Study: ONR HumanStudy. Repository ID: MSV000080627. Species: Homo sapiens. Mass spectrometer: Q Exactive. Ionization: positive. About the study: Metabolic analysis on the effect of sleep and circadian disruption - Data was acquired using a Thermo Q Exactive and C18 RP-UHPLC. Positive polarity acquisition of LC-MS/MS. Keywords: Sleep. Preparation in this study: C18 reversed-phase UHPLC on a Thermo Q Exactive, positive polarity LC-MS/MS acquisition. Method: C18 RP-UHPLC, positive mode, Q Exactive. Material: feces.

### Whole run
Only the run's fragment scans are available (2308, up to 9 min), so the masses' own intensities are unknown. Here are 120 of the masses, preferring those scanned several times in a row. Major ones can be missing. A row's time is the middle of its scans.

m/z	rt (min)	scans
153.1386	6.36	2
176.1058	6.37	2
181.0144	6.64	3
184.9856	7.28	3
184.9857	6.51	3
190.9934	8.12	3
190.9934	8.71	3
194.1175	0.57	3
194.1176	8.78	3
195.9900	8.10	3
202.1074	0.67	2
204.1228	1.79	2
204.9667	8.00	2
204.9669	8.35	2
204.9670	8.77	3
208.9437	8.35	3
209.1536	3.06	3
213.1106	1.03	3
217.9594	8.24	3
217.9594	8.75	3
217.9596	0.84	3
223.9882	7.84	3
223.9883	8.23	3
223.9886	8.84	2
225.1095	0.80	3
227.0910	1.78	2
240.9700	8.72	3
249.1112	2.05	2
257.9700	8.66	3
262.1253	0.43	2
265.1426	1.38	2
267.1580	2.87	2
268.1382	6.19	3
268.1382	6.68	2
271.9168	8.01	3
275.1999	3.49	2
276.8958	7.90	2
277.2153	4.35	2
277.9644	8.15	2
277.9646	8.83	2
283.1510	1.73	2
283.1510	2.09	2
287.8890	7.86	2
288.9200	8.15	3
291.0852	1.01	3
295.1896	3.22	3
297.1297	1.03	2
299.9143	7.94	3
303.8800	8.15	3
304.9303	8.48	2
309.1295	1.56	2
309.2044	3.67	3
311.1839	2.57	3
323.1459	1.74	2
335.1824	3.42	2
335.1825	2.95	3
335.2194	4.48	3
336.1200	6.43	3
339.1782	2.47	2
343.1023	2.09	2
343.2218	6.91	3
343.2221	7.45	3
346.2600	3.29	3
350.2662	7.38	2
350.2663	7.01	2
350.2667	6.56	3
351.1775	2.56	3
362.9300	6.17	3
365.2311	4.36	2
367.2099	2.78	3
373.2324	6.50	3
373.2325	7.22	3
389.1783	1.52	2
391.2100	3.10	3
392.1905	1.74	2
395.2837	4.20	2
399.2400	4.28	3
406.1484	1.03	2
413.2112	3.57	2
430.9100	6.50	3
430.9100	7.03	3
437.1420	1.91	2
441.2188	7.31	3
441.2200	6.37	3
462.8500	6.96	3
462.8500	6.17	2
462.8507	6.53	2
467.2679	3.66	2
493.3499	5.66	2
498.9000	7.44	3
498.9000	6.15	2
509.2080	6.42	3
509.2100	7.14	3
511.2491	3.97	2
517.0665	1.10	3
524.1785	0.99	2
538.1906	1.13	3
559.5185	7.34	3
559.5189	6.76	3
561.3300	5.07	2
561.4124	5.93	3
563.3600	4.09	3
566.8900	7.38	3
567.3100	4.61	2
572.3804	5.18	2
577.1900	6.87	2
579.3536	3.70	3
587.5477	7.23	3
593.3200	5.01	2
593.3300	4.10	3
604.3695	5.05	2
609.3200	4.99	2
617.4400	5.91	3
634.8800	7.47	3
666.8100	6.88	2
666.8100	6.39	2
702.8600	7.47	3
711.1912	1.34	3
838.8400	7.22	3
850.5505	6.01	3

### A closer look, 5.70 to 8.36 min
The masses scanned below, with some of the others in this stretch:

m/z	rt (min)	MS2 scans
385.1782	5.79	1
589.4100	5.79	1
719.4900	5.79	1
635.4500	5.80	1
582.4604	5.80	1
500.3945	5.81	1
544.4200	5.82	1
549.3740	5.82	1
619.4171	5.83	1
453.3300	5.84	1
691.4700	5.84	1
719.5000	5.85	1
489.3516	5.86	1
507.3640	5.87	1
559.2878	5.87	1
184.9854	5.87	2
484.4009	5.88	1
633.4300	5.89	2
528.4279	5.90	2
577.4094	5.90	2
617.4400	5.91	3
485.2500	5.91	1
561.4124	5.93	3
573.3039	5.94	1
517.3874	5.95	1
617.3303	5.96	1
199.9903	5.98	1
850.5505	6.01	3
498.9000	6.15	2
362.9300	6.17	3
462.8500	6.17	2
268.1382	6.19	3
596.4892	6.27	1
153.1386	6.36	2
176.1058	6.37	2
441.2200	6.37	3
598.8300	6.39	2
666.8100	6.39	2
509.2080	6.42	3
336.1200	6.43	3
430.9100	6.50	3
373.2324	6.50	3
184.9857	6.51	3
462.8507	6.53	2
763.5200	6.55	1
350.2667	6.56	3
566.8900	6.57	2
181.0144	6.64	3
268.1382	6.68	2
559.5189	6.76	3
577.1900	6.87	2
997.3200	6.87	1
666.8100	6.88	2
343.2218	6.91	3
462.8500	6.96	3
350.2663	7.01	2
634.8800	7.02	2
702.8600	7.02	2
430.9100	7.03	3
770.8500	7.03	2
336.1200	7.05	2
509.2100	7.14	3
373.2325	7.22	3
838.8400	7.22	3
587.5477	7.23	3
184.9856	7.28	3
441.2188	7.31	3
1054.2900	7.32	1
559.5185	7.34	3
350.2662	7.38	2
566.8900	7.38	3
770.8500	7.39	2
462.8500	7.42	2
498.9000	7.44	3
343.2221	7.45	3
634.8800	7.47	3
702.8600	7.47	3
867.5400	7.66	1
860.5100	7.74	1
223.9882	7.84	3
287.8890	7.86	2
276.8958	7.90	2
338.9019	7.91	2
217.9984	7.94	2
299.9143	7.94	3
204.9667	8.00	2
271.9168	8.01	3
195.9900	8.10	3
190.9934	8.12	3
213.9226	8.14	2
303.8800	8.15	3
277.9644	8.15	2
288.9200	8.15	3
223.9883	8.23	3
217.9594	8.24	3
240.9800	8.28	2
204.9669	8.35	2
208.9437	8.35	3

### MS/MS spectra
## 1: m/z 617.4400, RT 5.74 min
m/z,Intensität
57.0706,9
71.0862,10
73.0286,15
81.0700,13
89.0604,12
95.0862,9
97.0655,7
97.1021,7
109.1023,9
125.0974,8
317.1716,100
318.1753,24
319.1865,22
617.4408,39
By mass alone: 109.1023 C8H13+, 97.1021 C7H13+, 97.0655 C6H9O+, 95.0862 C7H11+, 89.0604 C4H9O2+, 81.0700 C6H9+, 73.0286 C3H5O2+, 71.0862 C5H11+, 57.0706 C4H9+.

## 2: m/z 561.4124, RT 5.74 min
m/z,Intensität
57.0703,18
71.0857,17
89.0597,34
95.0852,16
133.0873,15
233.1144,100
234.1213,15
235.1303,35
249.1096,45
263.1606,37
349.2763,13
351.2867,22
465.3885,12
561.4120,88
Tentative composition C32H58NaO6+. A better scan would help confirm this. Confidence 0.71.
Peak assignments: 57.0703 = C4H9+; 71.0857 = C5H11+; 95.0852 = C7H11+; 233.1144 = C12H18NaO3+; 235.1303 = C12H20NaO3+; 249.1096 = C12H18NaO4+; 263.1606 = C14H24NaO3+; 465.3885 = C27H54NaO4+ (C5H4O2 lost); 561.4120 = C32H58NaO6+ (precursor)

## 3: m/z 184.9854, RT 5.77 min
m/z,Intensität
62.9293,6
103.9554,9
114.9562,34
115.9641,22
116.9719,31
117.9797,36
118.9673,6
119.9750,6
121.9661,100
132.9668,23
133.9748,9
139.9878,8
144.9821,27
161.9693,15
Likely inorganic or metal-containing ion. Confidence 0.80.

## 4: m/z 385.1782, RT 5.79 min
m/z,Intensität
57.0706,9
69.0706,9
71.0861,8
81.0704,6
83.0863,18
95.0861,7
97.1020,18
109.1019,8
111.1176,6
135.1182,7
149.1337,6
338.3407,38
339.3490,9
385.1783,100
By mass alone: 111.1176 C8H15+, 109.1019 C8H13+, 97.1020 C7H13+, 95.0861 C7H11+, 83.0863 C6H11+, 81.0704 C6H9+, 71.0861 C5H11+, 69.0706 C5H9+, 57.0706 C4H9+.

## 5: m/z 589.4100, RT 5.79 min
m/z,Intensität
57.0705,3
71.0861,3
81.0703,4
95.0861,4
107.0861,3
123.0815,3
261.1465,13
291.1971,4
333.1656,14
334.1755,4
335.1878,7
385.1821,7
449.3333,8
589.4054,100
Tentative composition C33H58NaO7+. A better scan would help confirm this. Confidence 0.75.
Peak assignments: 57.0705 = C4H9+; 71.0861 = C5H11+; 81.0703 = C6H9+; 95.0861 = C7H11+; 107.0861 = C8H11+; 291.1971 = C18H27O3+; 333.1656 = C17H26NaO5+; 334.1755 = C17H27NaO5+•; 589.4054 = C33H58NaO7+ (precursor)

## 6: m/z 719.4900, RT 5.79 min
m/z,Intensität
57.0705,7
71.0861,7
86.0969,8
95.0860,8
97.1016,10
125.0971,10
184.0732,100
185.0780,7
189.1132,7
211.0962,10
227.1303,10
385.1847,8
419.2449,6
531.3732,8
By mass alone: 97.1016 C7H13+, 95.0860 C7H11+, 86.0969 C5H12N+, 71.0861 C5H11+, 57.0705 C4H9+.

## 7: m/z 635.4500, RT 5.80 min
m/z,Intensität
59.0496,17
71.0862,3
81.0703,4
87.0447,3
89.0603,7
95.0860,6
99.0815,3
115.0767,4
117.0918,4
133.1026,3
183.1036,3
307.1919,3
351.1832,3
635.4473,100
By mass alone: 117.0918 C6H13O2+, 99.0815 C6H11O+, 95.0860 C7H11+, 89.0603 C4H9O2+, 87.0447 C4H7O2+, 81.0703 C6H9+, 71.0862 C5H11+, 59.0496 C3H7O+.

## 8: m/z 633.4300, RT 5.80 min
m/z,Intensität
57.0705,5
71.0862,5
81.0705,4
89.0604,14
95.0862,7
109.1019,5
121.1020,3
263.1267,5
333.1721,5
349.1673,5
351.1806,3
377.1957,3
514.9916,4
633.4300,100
By mass alone: 121.1020 C9H13+, 109.1019 C8H13+, 95.0862 C7H11+, 89.0604 C4H9O2+, 81.0705 C6H9+, 71.0862 C5H11+, 57.0705 C4H9+.

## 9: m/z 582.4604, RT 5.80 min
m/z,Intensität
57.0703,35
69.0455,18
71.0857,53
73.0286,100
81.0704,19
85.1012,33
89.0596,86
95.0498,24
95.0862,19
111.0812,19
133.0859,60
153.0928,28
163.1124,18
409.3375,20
C30H64NO9+; most likely C30H60O9 as [M+NH4]+. No structure assigned. A better scan would help confirm this. Confidence 0.72.
Structure candidates for C30H60O9 [M+NH4]+, most likely first: CCCCCCCCCCCCCCCC(=O)OCCOCCOCCOCCOCCOCCOCCO, p=0.50; none of these, p=0.50
Peak assignments: 57.0703 = C4H9+; 71.0857 = C5H11+; 73.0286 = C3H5O2+; 81.0704 = C6H9+; 85.1012 = C6H13+; 89.0596 = C4H9O2+; 95.0498 = C6H7O+; 95.0862 = C7H11+; 111.0812 = C7H11O+; 133.0859 = C6H13O3+; 163.1124 = C11H15O+

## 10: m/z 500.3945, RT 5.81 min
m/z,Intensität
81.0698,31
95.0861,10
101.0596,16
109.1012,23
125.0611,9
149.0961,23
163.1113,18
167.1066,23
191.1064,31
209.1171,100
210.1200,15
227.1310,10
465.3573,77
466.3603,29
C28H54NO6+; most likely C28H50O6 as [M+NH4]+. No structure assigned. Confidence 0.97.
Peak assignments: 81.0698 = C6H9+; 95.0861 = C7H11+; 101.0596 = C5H9O2+; 109.1012 = C8H13+; 149.0961 = C10H13O+; 163.1113 = C11H15O+; 167.1066 = C10H15O2+; 191.1064 = C12H15O2+; 209.1171 = C12H17O3+; 227.1310 = C15H17NO+•; 465.3573 = C28H49O5+ (H2O + NH3 lost)

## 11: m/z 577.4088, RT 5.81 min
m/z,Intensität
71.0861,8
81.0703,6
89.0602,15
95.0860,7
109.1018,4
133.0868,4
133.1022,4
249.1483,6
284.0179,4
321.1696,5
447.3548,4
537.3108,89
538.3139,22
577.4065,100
Tentative composition C32H58NaO7+. A better scan would help confirm this.

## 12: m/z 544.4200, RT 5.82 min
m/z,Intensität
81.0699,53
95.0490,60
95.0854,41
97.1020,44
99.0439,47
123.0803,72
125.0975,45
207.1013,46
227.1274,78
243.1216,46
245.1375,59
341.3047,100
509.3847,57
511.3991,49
Ion formula C30H58NO7+; adduct and structure open. Confidence 0.99.
Peak assignments: 81.0699 = C6H9+; 95.0490 = C6H7O+; 95.0854 = C7H11+; 97.1020 = C7H13+; 99.0439 = C5H7O2+; 207.1013 = C12H15O3+; 227.1274 = C12H19O4+; 243.1216 = C12H19O5+; 245.1375 = C12H21O5+; 341.3047 = C21H41O3+; 509.3847 = C30H53O6+ (H2O + NH3 lost)

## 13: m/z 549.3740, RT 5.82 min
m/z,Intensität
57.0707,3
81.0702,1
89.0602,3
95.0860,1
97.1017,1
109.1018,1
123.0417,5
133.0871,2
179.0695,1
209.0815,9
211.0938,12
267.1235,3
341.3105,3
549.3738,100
C30H54NaO7+; most likely C30H54O7 as [M+Na]+. No structure assigned. This ion alone may not settle the call. Confidence 0.91.
Peak assignments: 57.0707 = C4H9+; 81.0702 = C6H9+; 95.0860 = C7H11+; 97.1017 = C7H13+; 109.1018 = C8H13+; 123.0417 = C5H8NaO2+; 179.0695 = C10H11O3+; 209.0815 = C11H13O4+; 211.0938 = C9H16NaO4+; 267.1235 = C14H19O5+; 549.3738 = C30H54NaO7+ (precursor)

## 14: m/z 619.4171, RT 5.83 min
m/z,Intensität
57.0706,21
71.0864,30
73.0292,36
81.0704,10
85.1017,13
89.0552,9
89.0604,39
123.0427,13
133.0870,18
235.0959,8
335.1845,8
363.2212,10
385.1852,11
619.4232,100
By mass alone: 89.0604 C4H9O2+, 85.1017 C6H13+, 81.0704 C6H9+, 73.0292 C3H5O2+, 71.0864 C5H11+, 57.0706 C4H9+.

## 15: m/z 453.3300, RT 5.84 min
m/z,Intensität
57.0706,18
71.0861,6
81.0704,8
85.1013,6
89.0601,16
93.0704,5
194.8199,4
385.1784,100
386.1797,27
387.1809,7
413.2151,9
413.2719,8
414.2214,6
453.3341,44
By mass alone: 89.0601 C4H9O2+, 85.1013 C6H13+, 81.0704 C6H9+, 71.0861 C5H11+, 57.0706 C4H9+.

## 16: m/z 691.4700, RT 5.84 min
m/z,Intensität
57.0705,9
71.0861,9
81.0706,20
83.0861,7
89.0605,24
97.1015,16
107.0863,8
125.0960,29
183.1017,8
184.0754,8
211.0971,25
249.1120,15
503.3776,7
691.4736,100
Tentative composition C38H68NaO9+.
Peak assignments: 57.0705 = C4H9+; 71.0861 = C5H11+; 81.0706 = C6H9+; 83.0861 = C6H11+; 97.1015 = C7H13+; 107.0863 = C8H11+; 183.1017 = C10H15O3+; 211.0971 = C11H15O4+; 249.1120 = C14H17O4+; 691.4736 = C38H68NaO9+ (precursor)

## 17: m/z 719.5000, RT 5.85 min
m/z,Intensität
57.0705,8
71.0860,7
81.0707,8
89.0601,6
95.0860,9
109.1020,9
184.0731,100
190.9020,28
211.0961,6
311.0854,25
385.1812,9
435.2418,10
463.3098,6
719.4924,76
By mass alone: 109.1020 C8H13+, 95.0860 C7H11+, 89.0601 C4H9O2+, 81.0707 C6H9+, 71.0860 C5H11+, 57.0705 C4H9+.

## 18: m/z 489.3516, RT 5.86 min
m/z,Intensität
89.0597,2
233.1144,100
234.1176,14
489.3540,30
Tentative composition C28H50NaO5+. Confidence 0.58.
Peak assignments: 233.1144 = C12H18NaO3+; 489.3540 = C28H50NaO5+ (precursor)

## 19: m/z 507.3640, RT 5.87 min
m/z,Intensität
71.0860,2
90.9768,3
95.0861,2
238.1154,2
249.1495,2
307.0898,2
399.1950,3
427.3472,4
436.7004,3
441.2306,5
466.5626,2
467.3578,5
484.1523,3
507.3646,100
Tentative composition C28H52NaO6+. A better scan would help confirm this.

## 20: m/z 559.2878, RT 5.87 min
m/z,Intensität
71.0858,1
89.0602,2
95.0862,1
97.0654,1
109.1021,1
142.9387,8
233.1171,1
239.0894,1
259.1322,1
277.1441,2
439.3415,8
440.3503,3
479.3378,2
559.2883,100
By mass alone: 109.1021 C8H13+, 97.0654 C6H9O+, 95.0862 C7H11+, 89.0602 C4H9O2+, 71.0858 C5H11+.

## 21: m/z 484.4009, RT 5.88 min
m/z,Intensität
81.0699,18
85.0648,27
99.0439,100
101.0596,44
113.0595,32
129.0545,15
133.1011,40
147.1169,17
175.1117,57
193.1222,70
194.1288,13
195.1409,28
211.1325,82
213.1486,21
C28H54NO5+; most likely C28H50O5 as [M+NH4]+. No structure assigned. Confidence 0.94.
Peak assignments: 81.0699 = C6H9+; 85.0648 = C5H9O+; 99.0439 = C5H7O2+; 101.0596 = C5H9O2+; 113.0595 = C6H9O2+; 129.0545 = C6H9O3+; 133.1011 = C10H13+; 147.1169 = C11H15+; 175.1117 = C12H15O+; 193.1222 = C12H17O2+; 194.1288 = C12H18O2+•; 211.1325 = C12H19O3+; 213.1486 = C12H21O3+

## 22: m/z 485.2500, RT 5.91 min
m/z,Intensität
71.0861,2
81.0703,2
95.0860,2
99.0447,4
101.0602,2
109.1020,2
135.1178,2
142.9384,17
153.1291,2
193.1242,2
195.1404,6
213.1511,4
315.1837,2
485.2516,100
By mass alone: 135.1178 C10H15+, 109.1020 C8H13+, 101.0602 C5H9O2+, 99.0447 C5H7O2+, 95.0860 C7H11+, 81.0703 C6H9+, 71.0861 C5H11+.

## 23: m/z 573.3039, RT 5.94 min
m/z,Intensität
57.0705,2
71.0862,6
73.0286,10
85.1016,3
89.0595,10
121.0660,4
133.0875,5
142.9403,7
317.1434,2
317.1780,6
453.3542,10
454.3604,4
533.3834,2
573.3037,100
By mass alone: 89.0595 C4H9O2+, 85.1016 C6H13+, 73.0286 C3H5O2+, 71.0862 C5H11+, 57.0705 C4H9+.

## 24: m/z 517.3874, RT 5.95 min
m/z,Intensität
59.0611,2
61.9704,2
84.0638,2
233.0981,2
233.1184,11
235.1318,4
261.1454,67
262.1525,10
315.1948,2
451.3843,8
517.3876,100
C30H54NaO5+; most likely C30H54O5 as [M+Na]+. No structure assigned. Confidence 0.97.
Peak assignments: 233.1184 = C14H17O3+; 261.1454 = C14H22NaO3+; 517.3876 = C30H54NaO5+ (precursor)

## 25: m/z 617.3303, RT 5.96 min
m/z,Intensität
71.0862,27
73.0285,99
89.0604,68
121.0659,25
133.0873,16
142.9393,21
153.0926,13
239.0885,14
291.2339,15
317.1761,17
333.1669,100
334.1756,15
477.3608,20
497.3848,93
By mass alone: 89.0604 C4H9O2+, 73.0285 C3H5O2+, 71.0862 C5H11+.

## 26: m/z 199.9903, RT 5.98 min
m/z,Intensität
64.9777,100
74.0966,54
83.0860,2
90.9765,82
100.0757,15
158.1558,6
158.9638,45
Likely inorganic or metal-containing ion. Confidence 0.80.

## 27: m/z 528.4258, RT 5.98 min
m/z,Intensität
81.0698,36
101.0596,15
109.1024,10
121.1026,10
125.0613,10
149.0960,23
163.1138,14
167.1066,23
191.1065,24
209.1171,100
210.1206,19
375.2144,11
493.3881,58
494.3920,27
C30H58NO6+; most likely C30H54O6 as [M+NH4]+. No structure assigned. Confidence 0.94.
Peak assignments: 81.0698 = C6H9+; 101.0596 = C5H9O2+; 149.0960 = C10H13O+; 167.1066 = C10H15O2+; 191.1065 = C12H15O2+; 209.1171 = C12H17O3+; 493.3881 = C30H53O5+ (H2O + NH3 lost)

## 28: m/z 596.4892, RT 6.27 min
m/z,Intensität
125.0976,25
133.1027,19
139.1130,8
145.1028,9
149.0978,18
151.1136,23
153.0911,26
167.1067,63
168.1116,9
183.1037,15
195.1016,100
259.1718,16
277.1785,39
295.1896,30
C35H66NO6+; most likely C35H62O6 as [M+NH4]+. No structure assigned. Confidence 0.93.
Peak assignments: 153.0911 = C9H13O2+; 167.1067 = C10H15O2+; 183.1037 = C13H13N+•; 195.1016 = C11H15O3+; 277.1785 = C17H25O3+; 295.1896 = C17H27O4+

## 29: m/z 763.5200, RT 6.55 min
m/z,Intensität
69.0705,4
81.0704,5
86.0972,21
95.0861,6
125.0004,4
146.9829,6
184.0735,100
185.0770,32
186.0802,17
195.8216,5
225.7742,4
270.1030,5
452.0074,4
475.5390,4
By mass alone: 95.0861 C7H11+, 86.0972 C5H12N+.

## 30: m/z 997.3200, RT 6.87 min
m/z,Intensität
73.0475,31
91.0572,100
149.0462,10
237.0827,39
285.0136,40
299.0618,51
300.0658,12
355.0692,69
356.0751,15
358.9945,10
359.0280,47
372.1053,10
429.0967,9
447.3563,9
Likely siloxane background ion. Confidence 0.95.

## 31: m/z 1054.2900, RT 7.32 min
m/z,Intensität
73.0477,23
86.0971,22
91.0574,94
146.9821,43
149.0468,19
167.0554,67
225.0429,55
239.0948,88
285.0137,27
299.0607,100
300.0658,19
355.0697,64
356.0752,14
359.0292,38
Likely siloxane background ion. Confidence 0.95.

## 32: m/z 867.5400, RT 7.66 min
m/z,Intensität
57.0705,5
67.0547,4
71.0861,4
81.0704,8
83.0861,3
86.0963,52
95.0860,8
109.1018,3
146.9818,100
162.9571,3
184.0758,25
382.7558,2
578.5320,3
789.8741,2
By mass alone: 95.0860 C7H11+, 86.0963 C5H12N+, 81.0704 C6H9+.

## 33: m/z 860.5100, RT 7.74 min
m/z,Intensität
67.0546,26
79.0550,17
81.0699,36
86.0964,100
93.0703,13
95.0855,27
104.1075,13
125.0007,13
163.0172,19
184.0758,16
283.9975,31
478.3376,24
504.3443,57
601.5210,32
By mass alone: 104.1075 C5H14NO+, 95.0855 C7H11+, 93.0703 C7H9+, 86.0964 C5H12N+, 81.0699 C6H9+, 79.0550 C6H7+, 67.0546 C5H7+.

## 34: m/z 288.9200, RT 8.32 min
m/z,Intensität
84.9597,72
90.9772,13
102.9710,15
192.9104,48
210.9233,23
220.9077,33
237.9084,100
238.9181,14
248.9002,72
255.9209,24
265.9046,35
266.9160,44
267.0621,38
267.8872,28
Likely inorganic or metal-containing ion. Confidence 0.80.

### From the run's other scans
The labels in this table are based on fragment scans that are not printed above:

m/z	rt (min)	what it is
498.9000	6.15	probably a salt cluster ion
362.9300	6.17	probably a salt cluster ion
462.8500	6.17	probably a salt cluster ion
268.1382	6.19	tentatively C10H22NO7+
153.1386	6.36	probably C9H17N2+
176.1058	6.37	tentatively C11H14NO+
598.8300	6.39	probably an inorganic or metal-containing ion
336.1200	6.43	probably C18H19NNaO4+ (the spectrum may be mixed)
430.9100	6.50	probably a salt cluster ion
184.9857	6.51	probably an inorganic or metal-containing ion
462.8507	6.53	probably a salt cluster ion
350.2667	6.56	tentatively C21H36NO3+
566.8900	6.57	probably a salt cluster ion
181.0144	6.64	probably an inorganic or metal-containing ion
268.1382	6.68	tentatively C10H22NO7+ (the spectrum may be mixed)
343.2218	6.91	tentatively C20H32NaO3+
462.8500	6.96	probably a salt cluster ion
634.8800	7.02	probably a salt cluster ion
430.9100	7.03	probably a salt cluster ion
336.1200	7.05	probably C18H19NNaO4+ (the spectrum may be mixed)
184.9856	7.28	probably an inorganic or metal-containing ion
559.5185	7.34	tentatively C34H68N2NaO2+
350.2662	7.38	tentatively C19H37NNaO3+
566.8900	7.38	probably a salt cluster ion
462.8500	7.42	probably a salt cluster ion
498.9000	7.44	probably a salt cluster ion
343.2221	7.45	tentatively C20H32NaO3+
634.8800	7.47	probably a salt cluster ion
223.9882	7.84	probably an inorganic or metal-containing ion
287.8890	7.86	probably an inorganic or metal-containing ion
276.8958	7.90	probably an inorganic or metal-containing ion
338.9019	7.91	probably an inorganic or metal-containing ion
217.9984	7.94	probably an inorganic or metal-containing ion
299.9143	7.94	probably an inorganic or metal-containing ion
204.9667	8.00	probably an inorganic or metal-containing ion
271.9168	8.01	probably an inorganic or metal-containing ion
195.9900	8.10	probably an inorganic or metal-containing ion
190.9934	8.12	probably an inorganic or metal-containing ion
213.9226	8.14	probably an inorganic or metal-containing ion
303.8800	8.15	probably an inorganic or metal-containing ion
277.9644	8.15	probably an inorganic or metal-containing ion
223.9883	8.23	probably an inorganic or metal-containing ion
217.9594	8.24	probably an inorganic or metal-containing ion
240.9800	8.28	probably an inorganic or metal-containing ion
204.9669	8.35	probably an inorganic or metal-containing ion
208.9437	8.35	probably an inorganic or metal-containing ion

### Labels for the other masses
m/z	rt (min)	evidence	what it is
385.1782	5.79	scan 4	no label
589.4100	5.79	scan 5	tentatively C33H58NaO7+
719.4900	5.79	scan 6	no label
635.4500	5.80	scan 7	no label
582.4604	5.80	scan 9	probably C30H60O9 [M+NH4]+
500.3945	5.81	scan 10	probably C28H50O6 [M+NH4]+
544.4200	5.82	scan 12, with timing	probably [M+NH4]+ of the molecule that gives 549.3740 (C30H54O7)
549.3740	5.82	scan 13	probably C30H54O7 [M+Na]+
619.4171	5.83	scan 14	no label
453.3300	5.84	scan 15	no label
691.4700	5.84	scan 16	tentatively C38H68NaO9+
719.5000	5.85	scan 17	no label
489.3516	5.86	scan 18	tentatively C28H50NaO5+
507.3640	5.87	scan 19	tentatively C28H52NaO6+
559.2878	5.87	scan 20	no label
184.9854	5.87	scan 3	probably an inorganic or metal-containing ion
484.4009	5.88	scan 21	probably C28H50O5 [M+NH4]+
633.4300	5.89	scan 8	no label
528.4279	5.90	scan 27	probably C30H54O6 [M+NH4]+
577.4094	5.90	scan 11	tentatively C32H58NaO7+
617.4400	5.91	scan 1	no label
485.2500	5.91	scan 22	no label
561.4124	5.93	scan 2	tentatively C32H58NaO6+
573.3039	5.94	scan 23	no label
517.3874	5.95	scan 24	probably C30H54O5 [M+Na]+
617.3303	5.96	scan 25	no label
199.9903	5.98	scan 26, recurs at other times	probably an inorganic or metal-containing ion (perhaps background, or a peak's tail)
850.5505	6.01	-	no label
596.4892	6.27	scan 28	probably C35H62O6 [M+NH4]+
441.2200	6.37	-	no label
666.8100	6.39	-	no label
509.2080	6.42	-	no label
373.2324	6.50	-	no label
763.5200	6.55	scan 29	no label
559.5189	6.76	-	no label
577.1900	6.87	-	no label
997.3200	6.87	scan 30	probably a siloxane background ion
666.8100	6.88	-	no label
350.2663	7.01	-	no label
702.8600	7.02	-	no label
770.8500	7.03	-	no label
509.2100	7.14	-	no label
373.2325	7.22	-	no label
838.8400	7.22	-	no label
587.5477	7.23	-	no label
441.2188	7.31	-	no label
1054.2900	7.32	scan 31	probably a siloxane background ion
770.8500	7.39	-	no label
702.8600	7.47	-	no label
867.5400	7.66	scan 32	no label
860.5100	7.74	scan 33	no label
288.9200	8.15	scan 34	probably an inorganic or metal-containing ion

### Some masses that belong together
- At 5.82 min, 2 masses probably come from one molecule, C30H54O7: 549.3740 [M+Na]+ and 544.4200 [M+NH4]+.